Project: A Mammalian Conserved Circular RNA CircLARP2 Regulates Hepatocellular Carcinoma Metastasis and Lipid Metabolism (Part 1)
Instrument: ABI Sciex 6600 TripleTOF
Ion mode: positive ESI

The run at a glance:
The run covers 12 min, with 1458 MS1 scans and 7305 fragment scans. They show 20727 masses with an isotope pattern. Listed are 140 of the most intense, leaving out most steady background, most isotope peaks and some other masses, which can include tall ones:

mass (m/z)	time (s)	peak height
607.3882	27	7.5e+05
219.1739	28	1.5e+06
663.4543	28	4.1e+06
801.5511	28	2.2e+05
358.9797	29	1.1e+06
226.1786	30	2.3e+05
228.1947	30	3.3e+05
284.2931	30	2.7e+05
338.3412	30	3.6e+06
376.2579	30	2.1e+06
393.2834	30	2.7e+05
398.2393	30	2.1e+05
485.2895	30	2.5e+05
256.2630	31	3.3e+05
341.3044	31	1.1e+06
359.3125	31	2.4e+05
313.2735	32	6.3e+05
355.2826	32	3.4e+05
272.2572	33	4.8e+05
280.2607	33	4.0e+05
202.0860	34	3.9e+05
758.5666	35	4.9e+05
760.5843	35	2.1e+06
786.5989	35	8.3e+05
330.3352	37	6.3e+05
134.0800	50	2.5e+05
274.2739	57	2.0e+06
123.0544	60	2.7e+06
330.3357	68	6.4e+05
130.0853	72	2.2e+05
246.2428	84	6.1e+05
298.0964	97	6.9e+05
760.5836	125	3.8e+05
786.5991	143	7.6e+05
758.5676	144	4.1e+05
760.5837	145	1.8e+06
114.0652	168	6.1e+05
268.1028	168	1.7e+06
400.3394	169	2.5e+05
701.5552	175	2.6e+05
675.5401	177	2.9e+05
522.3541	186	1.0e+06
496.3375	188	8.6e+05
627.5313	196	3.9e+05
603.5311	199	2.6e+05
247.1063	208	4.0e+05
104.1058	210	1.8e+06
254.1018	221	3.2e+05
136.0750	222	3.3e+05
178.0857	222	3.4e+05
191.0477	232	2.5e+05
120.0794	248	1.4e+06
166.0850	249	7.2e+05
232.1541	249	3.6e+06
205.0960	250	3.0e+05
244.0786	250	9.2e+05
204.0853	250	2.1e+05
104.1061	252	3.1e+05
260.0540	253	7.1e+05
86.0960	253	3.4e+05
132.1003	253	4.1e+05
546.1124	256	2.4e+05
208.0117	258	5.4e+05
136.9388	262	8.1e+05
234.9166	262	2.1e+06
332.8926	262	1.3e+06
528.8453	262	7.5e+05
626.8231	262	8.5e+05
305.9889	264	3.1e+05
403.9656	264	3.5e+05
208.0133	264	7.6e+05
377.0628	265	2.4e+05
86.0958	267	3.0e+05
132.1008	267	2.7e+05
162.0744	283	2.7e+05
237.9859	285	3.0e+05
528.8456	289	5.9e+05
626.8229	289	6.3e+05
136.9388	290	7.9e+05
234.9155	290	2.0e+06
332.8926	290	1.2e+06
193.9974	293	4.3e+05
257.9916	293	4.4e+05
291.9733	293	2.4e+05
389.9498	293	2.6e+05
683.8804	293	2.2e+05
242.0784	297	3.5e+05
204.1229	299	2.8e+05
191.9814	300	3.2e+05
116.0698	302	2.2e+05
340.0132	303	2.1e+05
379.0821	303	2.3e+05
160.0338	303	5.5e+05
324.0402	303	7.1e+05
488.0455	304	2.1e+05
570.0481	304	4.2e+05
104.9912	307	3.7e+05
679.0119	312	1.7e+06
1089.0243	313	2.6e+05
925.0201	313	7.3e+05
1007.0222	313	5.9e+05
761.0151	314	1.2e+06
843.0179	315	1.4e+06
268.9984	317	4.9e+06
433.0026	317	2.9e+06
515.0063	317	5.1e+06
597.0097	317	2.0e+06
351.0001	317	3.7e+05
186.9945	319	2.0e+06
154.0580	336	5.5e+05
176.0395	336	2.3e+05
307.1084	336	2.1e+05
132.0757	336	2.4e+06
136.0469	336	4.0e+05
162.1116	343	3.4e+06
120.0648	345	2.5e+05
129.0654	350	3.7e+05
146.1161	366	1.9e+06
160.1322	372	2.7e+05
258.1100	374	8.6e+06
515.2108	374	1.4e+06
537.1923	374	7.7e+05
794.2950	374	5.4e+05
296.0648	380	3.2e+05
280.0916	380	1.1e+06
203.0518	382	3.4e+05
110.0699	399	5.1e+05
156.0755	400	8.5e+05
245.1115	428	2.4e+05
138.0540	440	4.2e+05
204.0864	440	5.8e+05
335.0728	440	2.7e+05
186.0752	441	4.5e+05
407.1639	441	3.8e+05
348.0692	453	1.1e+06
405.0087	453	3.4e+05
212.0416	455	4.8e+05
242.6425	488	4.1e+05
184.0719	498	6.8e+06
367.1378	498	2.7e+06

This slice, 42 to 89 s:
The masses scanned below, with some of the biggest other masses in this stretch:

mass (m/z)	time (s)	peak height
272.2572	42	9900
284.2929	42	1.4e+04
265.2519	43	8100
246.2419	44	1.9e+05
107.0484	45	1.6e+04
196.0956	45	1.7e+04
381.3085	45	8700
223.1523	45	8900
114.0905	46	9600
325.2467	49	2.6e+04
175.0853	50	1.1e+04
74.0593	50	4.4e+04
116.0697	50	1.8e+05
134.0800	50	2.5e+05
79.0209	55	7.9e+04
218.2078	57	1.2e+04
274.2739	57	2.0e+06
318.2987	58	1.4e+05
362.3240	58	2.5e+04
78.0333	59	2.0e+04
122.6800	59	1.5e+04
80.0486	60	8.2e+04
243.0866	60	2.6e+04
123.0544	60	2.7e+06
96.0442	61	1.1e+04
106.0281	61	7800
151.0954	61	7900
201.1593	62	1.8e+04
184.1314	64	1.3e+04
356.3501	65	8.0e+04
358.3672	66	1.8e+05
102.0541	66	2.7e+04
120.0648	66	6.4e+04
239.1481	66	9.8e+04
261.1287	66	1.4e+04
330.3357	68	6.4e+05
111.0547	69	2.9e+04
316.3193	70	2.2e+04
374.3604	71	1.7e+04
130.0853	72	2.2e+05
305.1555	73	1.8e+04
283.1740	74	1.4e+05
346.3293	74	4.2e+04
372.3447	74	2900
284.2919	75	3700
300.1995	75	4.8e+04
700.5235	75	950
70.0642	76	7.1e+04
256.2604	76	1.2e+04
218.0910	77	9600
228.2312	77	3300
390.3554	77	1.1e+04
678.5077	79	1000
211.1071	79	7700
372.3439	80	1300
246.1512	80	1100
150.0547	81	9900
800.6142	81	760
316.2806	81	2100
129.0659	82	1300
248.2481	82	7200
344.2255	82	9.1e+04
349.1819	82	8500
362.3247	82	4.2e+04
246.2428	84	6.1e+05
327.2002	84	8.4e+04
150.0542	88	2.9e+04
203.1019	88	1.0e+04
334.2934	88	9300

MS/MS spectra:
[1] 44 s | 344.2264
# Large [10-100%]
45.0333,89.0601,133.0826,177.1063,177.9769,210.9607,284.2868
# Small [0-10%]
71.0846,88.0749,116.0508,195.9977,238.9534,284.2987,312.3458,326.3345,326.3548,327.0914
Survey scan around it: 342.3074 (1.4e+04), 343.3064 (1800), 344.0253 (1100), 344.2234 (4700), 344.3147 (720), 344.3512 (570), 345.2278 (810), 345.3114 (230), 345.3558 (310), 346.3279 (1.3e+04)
[M+NH4]+ of C14H30O8: heptaethylene glycol, OCCOCCOCCOCCOCCOCCOCCO. Likely class: Organooxygen compounds. A better scan would help confirm this.
Fragment ions:
  45.0333 = C2H5O+
  71.0846 = C5H11+
  89.0601 = C4H9O2+ (piece *CCOCCO)
Candidates for C14H30O8 [M+NH4]+, with the chance of each:
  heptaethylene glycol, OCCOCCOCCOCCOCCOCCOCCO 91%
  none of these 9%

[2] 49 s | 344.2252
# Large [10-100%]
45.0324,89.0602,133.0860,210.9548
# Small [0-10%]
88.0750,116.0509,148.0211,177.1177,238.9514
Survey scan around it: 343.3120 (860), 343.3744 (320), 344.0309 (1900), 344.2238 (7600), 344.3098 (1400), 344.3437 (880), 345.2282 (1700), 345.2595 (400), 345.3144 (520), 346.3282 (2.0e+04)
[M+NH4]+ of C14H30O8: heptaethylene glycol, OCCOCCOCCOCCOCCOCCOCCO. Likely class: Organooxygen compounds. A better scan would help confirm this.
Fragment ions:
  45.0324 = C2H5O+
  89.0602 = C4H9O2+ (piece *CCOCCO)
  133.0860 = C6H13O3+ (piece *CCOCCOCCO)
Candidates for C14H30O8 [M+NH4]+, with the chance of each:
  heptaethylene glycol, OCCOCCOCCOCCOCCOCCOCCO 91%
  none of these 9%

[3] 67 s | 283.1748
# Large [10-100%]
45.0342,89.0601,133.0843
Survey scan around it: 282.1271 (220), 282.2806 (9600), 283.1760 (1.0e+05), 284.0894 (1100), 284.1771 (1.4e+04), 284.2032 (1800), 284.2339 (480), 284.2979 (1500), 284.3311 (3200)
[M+H]+ of C12H26O7: Hexaethylene glycol, OCCOCCOCCOCCOCCOCCO. Likely class: Organooxygen compounds.
Fragment ions:
  45.0342 = C2H5O+
  89.0601 = C4H9O2+ (piece *CCOCCO)
  133.0843 = C6H13O3+ (piece *CCOCCOCCO)
Candidates for C12H26O7 [M+H]+, with the chance of each:
  Hexaethylene glycol, OCCOCCOCCOCCOCCOCCO 95%
  none of these 5%

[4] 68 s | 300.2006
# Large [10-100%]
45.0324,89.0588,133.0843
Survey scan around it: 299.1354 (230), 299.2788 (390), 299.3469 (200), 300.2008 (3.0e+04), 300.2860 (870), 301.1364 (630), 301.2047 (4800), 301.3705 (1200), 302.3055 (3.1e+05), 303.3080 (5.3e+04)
Elutes with scan 3, and together they fit one molecule, C12H26O7, as [M+H]+ there and [M+NH4]+ here. [M+NH4]+ of C12H26O7: Hexaethylene glycol, OCCOCCOCCOCCOCCOCCO.
Fragment ions:
  45.0324 = C2H5O+
  89.0588 = C4H9O2+ (piece *CCOCCO)
  133.0843 = C6H13O3+ (piece *CCOCCOCCO)
Candidates for C12H26O7 [M+NH4]+, with the chance of each:
  Hexaethylene glycol, OCCOCCOCCOCCOCCOCCO 91%
  none of these 9%

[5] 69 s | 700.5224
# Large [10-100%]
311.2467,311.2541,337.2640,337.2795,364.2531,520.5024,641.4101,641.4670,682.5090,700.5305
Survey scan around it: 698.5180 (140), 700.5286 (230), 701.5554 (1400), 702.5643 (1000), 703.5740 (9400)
Likely formula C39H74NO7P ([M+H]+, ion C39H75NO7P+).

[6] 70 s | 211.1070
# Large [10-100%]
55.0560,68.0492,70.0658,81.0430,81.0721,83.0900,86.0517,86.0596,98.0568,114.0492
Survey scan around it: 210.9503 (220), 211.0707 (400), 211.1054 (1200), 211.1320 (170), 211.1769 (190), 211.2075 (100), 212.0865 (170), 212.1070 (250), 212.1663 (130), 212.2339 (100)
Best ion formula, uncertain: C10H15N2O3+.

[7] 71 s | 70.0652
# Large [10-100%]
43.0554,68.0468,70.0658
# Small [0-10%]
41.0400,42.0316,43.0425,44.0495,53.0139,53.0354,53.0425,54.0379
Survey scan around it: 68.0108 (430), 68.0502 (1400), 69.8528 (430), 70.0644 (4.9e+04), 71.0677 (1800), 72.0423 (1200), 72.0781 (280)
Ion formula C4H8N+; adduct and structure open. A better scan would help confirm this.

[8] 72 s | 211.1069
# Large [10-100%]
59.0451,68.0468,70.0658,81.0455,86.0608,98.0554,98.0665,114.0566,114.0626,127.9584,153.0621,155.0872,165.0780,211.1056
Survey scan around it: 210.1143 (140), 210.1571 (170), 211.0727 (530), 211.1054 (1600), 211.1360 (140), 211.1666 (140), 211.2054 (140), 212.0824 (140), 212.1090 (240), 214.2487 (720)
Ion formula C10H15N2O3+; adduct and structure open. A better scan would help confirm this.

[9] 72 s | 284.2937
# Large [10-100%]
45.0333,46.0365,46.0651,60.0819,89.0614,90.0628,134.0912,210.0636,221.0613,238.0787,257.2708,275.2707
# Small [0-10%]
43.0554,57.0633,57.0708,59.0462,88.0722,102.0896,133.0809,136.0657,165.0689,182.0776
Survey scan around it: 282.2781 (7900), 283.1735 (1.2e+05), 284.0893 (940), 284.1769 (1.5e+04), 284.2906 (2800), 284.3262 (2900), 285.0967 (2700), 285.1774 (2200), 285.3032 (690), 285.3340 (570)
Best ion formula, uncertain: C18H38NO+.

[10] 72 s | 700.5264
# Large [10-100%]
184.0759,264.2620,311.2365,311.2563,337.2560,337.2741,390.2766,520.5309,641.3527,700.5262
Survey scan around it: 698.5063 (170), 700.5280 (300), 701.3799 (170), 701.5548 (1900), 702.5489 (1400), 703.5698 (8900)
Best ion formula, uncertain: C39H75NO7P+. Likely class: Glycerophospholipids.
Fragment ions:
  184.0759 = C12H10NO+
  311.2563 = C19H35O3+
  337.2741 = C21H37O3+
  390.2766 = C20H41NO4P+
  700.5262 = C39H75NO7P+ precursor

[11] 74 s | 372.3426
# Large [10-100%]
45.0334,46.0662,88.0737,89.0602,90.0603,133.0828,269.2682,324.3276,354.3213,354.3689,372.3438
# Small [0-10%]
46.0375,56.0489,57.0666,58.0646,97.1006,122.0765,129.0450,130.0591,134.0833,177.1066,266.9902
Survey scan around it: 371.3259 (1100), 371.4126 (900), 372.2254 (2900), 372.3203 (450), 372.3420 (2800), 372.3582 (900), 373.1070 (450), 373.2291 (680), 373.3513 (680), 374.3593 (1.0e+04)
Small ions: 97.1006 C7H13+, 89.0602 C4H9O2+, 58.0646 C3H8N+, 56.0489 C3H6N+, 46.0662 C2H8N+, 45.0334 C2H5O+. The spectrum may be mixed.

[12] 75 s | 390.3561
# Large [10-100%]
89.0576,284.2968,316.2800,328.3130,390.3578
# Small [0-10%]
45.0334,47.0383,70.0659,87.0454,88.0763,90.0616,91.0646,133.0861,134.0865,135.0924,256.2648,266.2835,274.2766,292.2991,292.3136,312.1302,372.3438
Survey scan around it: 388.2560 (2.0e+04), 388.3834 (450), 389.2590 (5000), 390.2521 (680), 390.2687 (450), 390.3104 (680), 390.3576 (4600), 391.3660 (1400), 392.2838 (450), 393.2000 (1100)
Precursor loses H2O to 372.3438. Small ions: 88.0763 C4H10NO+, 70.0659 C4H8N+, 45.0334 C2H5O+.

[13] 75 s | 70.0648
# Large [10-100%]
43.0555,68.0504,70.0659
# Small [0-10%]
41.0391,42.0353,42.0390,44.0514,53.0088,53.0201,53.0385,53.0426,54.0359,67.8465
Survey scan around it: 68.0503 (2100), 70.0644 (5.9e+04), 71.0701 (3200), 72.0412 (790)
Best ion formula, uncertain: C4H8N+. Possibly formed in the source.
Fragment ions:
  41.0391 = C3H5+ loss of CH3N
  43.0555 = C3H7+ loss of HCN
  53.0385 = C4H5+ loss of NH3
  70.0659 = C4H8N+ precursor

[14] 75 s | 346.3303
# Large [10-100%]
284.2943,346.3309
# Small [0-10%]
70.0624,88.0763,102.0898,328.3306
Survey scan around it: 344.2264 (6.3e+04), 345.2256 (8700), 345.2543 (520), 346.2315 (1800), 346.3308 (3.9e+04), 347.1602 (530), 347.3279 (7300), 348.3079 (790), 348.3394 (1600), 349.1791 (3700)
Tentatively 2-[2-(2-hydroxyethoxy)ethyl-tetradecylamino]ethanol, CCCCCCCCCCCCCCN(CCO)CCOCCO or a related isomer (C20H43NO3, [M+H]+). Likely class: Organonitrogen compounds.
Fragment ions:
  88.0763 = C4H10NO+
  102.0898 = C5H12NO+
  284.2943 = C18H38NO+ loss of C2H6O2
  346.3309 = C20H44NO3+ precursor
Candidates for C20H43NO3 [M+H]+, with the chance of each:
  2-[2-(2-hydroxyethoxy)ethyl-tetradecylamino]ethanol, CCCCCCCCCCCCCCN(CCO)CCOCCO 37%
  none of these 63%

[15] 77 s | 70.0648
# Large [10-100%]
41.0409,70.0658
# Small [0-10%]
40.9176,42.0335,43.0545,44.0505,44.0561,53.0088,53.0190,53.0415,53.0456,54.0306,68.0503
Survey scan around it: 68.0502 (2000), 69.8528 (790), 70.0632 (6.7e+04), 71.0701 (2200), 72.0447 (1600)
Ion formula C4H8N+; adduct and structure open. A better scan would help confirm this.

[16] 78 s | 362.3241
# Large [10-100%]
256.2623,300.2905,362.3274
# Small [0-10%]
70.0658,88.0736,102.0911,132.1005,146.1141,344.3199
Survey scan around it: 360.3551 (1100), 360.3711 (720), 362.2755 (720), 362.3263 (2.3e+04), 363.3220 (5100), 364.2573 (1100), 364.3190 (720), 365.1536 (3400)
Tentatively CCCCCCCCCCCCN(CCOCCO)CCOCCO or a related isomer (C20H43NO4, [M+H]+). Likely class: Organonitrogen compounds.
Fragment ions:
  70.0658 = C4H8N+
  102.0911 = C5H12NO+
  132.1005 = C6H14NO2+
  256.2623 = C16H34NO+
  300.2905 = C18H38NO2+ loss of C2H6O2
  362.3274 = C20H44NO4+ precursor
Candidates for C20H43NO4 [M+H]+, with the chance of each:
  CCCCCCCCCCCCN(CCOCCO)CCOCCO 36%
  none of these 64%

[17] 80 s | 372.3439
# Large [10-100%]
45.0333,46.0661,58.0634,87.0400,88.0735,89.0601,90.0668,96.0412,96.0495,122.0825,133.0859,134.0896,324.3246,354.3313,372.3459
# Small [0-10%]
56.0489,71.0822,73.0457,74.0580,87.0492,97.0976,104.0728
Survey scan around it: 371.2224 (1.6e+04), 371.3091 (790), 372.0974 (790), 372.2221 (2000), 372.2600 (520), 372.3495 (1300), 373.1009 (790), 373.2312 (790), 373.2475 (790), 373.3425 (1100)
Precursor loses H2O to 354.3313. Small ions: 89.0601 C4H9O2+, 56.0489 C3H6N+, 46.0661 C2H8N+, 45.0333 C2H5O+.

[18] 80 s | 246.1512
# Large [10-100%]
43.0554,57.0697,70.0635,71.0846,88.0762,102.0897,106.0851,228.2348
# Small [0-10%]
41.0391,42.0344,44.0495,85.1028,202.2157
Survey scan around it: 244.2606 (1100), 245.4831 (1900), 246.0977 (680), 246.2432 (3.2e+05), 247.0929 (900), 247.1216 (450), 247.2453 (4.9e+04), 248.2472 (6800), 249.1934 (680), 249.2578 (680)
Small ions: 106.0851 C4H12NO2+, 88.0762 C4H10NO+, 71.0846 C5H11+, 57.0697 C4H9+, 44.0495 C2H6N+, 43.0554 C3H7+, 42.0344 C2H4N+, 41.0391 C3H5+. The spectrum may be mixed.

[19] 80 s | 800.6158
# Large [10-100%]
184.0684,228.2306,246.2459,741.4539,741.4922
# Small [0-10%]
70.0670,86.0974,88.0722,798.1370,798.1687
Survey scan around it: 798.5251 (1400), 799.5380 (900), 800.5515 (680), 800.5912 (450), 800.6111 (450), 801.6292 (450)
Best ion formula, uncertain: C45H87NO8P+. The spectrum may be mixed.

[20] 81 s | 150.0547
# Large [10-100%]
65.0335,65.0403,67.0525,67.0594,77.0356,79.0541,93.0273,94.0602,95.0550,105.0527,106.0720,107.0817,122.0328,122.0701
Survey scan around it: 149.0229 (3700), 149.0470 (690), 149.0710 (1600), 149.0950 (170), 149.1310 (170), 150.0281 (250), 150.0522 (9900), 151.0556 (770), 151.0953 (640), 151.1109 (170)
Ion formula C8H8NO2+; adduct and structure open. A better scan would help confirm this. Some main peaks are unassigned, so the spectrum may be mixed.

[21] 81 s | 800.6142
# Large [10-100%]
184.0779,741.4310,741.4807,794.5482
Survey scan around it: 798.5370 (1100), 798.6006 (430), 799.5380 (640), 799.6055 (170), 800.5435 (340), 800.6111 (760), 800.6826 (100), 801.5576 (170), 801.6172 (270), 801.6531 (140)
Best ion formula, uncertain: C45H87NO8P+.

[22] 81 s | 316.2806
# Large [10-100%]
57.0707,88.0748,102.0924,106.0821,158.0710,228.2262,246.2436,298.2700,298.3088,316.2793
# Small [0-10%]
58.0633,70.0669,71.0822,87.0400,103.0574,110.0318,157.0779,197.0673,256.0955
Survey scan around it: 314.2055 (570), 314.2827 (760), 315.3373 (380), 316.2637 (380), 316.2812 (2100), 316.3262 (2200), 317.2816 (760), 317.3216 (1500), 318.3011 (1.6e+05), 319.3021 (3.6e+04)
Small ions: 102.0924 C5H12NO+, 88.0748 C4H10NO+, 57.0707 C4H9+. The spectrum may be mixed.

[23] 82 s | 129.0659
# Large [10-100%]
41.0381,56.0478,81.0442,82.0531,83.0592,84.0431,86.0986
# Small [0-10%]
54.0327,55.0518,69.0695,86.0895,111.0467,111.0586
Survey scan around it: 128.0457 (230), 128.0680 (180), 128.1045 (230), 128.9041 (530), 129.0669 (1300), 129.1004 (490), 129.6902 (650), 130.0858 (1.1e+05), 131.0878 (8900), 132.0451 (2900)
Ion formula C5H9N2O2+; adduct and structure open. The spectrum may be mixed.
Fragment ions:
  41.0381 = C3H5+ loss of C2H4N2O2
  54.0327 = C3H4N+ loss of C2H5NO2
  81.0442 = C4H5N2+ loss of CH4O2
  84.0431 = C4H6NO+ loss of CH3NO

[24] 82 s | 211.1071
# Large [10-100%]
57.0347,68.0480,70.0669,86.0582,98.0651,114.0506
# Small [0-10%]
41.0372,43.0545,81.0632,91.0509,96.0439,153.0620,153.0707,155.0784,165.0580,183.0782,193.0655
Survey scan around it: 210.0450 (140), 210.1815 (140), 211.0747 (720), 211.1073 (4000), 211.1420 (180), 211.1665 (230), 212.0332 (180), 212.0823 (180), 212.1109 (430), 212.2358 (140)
Ion formula C10H15N2O3+; adduct and structure open. A better scan would help confirm this. Some main peaks are unassigned, so the spectrum may be mixed.

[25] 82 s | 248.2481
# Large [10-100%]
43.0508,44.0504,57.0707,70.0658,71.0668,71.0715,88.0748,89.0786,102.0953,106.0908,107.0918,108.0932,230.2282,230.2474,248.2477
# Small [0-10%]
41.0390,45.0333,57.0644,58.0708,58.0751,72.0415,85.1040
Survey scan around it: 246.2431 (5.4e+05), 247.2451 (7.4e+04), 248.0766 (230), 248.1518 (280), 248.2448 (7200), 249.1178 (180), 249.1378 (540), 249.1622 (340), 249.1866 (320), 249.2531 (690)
Best ion formula, uncertain: C14H32NO2+. What was isolated is the M+2 isotope of that ion.

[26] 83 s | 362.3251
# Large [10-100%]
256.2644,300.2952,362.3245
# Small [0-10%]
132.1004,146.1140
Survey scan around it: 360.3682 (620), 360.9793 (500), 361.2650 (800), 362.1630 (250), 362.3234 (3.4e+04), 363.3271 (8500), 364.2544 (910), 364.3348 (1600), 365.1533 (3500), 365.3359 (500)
Ion formula C20H44NO4+; adduct and structure open. A better scan would help confirm this.

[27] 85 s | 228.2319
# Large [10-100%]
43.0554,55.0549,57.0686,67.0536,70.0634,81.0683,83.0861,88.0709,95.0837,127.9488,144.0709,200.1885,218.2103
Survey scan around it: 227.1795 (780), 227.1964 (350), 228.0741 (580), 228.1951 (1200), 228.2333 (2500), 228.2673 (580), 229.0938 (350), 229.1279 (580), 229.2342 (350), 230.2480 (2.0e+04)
Best ion formula, uncertain: C14H30NO+. Possibly formed in the source. The spectrum may be mixed.

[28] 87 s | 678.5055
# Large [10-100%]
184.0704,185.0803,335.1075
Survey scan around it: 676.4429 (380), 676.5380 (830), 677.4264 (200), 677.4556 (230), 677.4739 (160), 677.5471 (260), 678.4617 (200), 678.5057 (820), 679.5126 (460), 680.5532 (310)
Ion formula C36H73NO8P+; adduct and structure open.

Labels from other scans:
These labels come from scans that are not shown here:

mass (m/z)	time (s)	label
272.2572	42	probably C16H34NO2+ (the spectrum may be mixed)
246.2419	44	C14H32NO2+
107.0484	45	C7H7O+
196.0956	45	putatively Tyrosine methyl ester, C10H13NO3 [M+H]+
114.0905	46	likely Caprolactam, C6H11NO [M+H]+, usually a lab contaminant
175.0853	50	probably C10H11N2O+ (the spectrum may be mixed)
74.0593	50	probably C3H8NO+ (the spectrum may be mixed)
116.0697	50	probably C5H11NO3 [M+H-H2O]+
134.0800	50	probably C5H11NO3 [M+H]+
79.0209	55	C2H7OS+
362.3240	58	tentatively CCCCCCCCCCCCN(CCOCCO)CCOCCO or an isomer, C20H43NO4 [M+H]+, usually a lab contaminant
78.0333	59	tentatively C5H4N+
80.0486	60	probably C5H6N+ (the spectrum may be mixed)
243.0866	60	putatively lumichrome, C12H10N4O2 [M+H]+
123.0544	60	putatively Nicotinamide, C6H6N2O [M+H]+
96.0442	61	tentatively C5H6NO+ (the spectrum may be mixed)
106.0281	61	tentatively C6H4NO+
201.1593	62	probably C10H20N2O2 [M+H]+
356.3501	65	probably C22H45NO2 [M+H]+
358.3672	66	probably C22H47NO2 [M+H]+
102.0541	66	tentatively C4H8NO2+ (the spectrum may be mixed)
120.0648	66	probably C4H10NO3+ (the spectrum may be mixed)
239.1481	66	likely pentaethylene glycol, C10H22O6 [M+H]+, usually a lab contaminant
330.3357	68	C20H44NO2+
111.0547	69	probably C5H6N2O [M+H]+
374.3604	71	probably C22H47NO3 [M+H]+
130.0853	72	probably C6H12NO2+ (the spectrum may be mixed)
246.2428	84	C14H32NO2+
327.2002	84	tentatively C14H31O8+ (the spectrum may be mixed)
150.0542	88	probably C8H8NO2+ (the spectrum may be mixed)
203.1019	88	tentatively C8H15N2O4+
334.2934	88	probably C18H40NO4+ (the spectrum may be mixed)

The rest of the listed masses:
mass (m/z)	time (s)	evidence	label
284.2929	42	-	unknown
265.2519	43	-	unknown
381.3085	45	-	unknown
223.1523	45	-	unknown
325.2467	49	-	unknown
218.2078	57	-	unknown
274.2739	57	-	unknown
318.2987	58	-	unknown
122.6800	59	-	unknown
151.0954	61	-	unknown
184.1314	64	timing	probably [M+H-NH3]+ of the molecule that gives 201.1593 (C10H20N2O2)
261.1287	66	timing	probably [M+Na]+ of the molecule that gives 239.1481 (likely pentaethylene glycol), usually a lab contaminant
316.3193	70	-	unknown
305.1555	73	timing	probably [M+Na]+ of the molecule that gives 283.1740 (Hexaethylene glycol), usually a lab contaminant
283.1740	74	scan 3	Hexaethylene glycol, C12H26O7 [M+H]+, usually a lab contaminant
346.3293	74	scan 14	tentatively 2-[2-(2-hydroxyethoxy)ethyl-tetradecylamino]ethanol or an isomer, C20H43NO3 [M+H]+, usually a lab contaminant
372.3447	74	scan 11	unknown
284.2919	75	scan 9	tentatively C18H38NO+
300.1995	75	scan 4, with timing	probably [M+NH4]+ of the molecule that gives 283.1740 (Hexaethylene glycol), usually a lab contaminant
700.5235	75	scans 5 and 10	probably C39H74NO7P [M+H]+
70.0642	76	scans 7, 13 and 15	probably C4H8N+
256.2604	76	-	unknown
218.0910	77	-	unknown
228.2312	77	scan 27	tentatively C14H30NO+ (the spectrum may be mixed)
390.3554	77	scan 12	unknown
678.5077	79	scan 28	probably C36H73NO8P+
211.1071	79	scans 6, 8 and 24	tentatively C10H15N2O3+
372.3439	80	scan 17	unknown
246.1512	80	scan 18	unknown
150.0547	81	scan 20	probably C8H8NO2+ (the spectrum may be mixed)
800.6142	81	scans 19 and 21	tentatively C45H87NO8P+ (the spectrum may be mixed)
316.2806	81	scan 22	unknown
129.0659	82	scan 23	C5H9N2O2+ (the spectrum may be mixed)
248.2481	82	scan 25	perhaps an isotope peak of C14H32NO2+
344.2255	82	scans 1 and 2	likely heptaethylene glycol, C14H30O8 [M+NH4]+, usually a lab contaminant
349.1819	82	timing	probably [M+Na]+ of the molecule that gives 344.2255 (likely heptaethylene glycol), usually a lab contaminant
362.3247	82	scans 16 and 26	tentatively CCCCCCCCCCCCN(CCOCCO)CCOCCO or an isomer, C20H43NO4 [M+H]+, usually a lab contaminant

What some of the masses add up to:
- At 62 s, 2 masses probably come from one molecule, C10H20N2O2: 201.1593 [M+H]+ and 184.1314 [M+H-NH3]+.
- At 66 s, 2 masses probably come from one molecule, likely pentaethylene glycol (C10H22O6), usually a lab contaminant: 239.1481 [M+H]+ and 261.1287 [M+Na]+.
- At 74 s, 3 masses probably come from one molecule, Hexaethylene glycol (C12H26O7), usually a lab contaminant: 283.1740 [M+H]+, 305.1555 [M+Na]+ and 300.1995 [M+NH4]+.
- At 82 s, 2 masses probably come from one molecule, likely heptaethylene glycol (C14H30O8), usually a lab contaminant: 344.2255 [M+NH4]+ and 349.1819 [M+Na]+.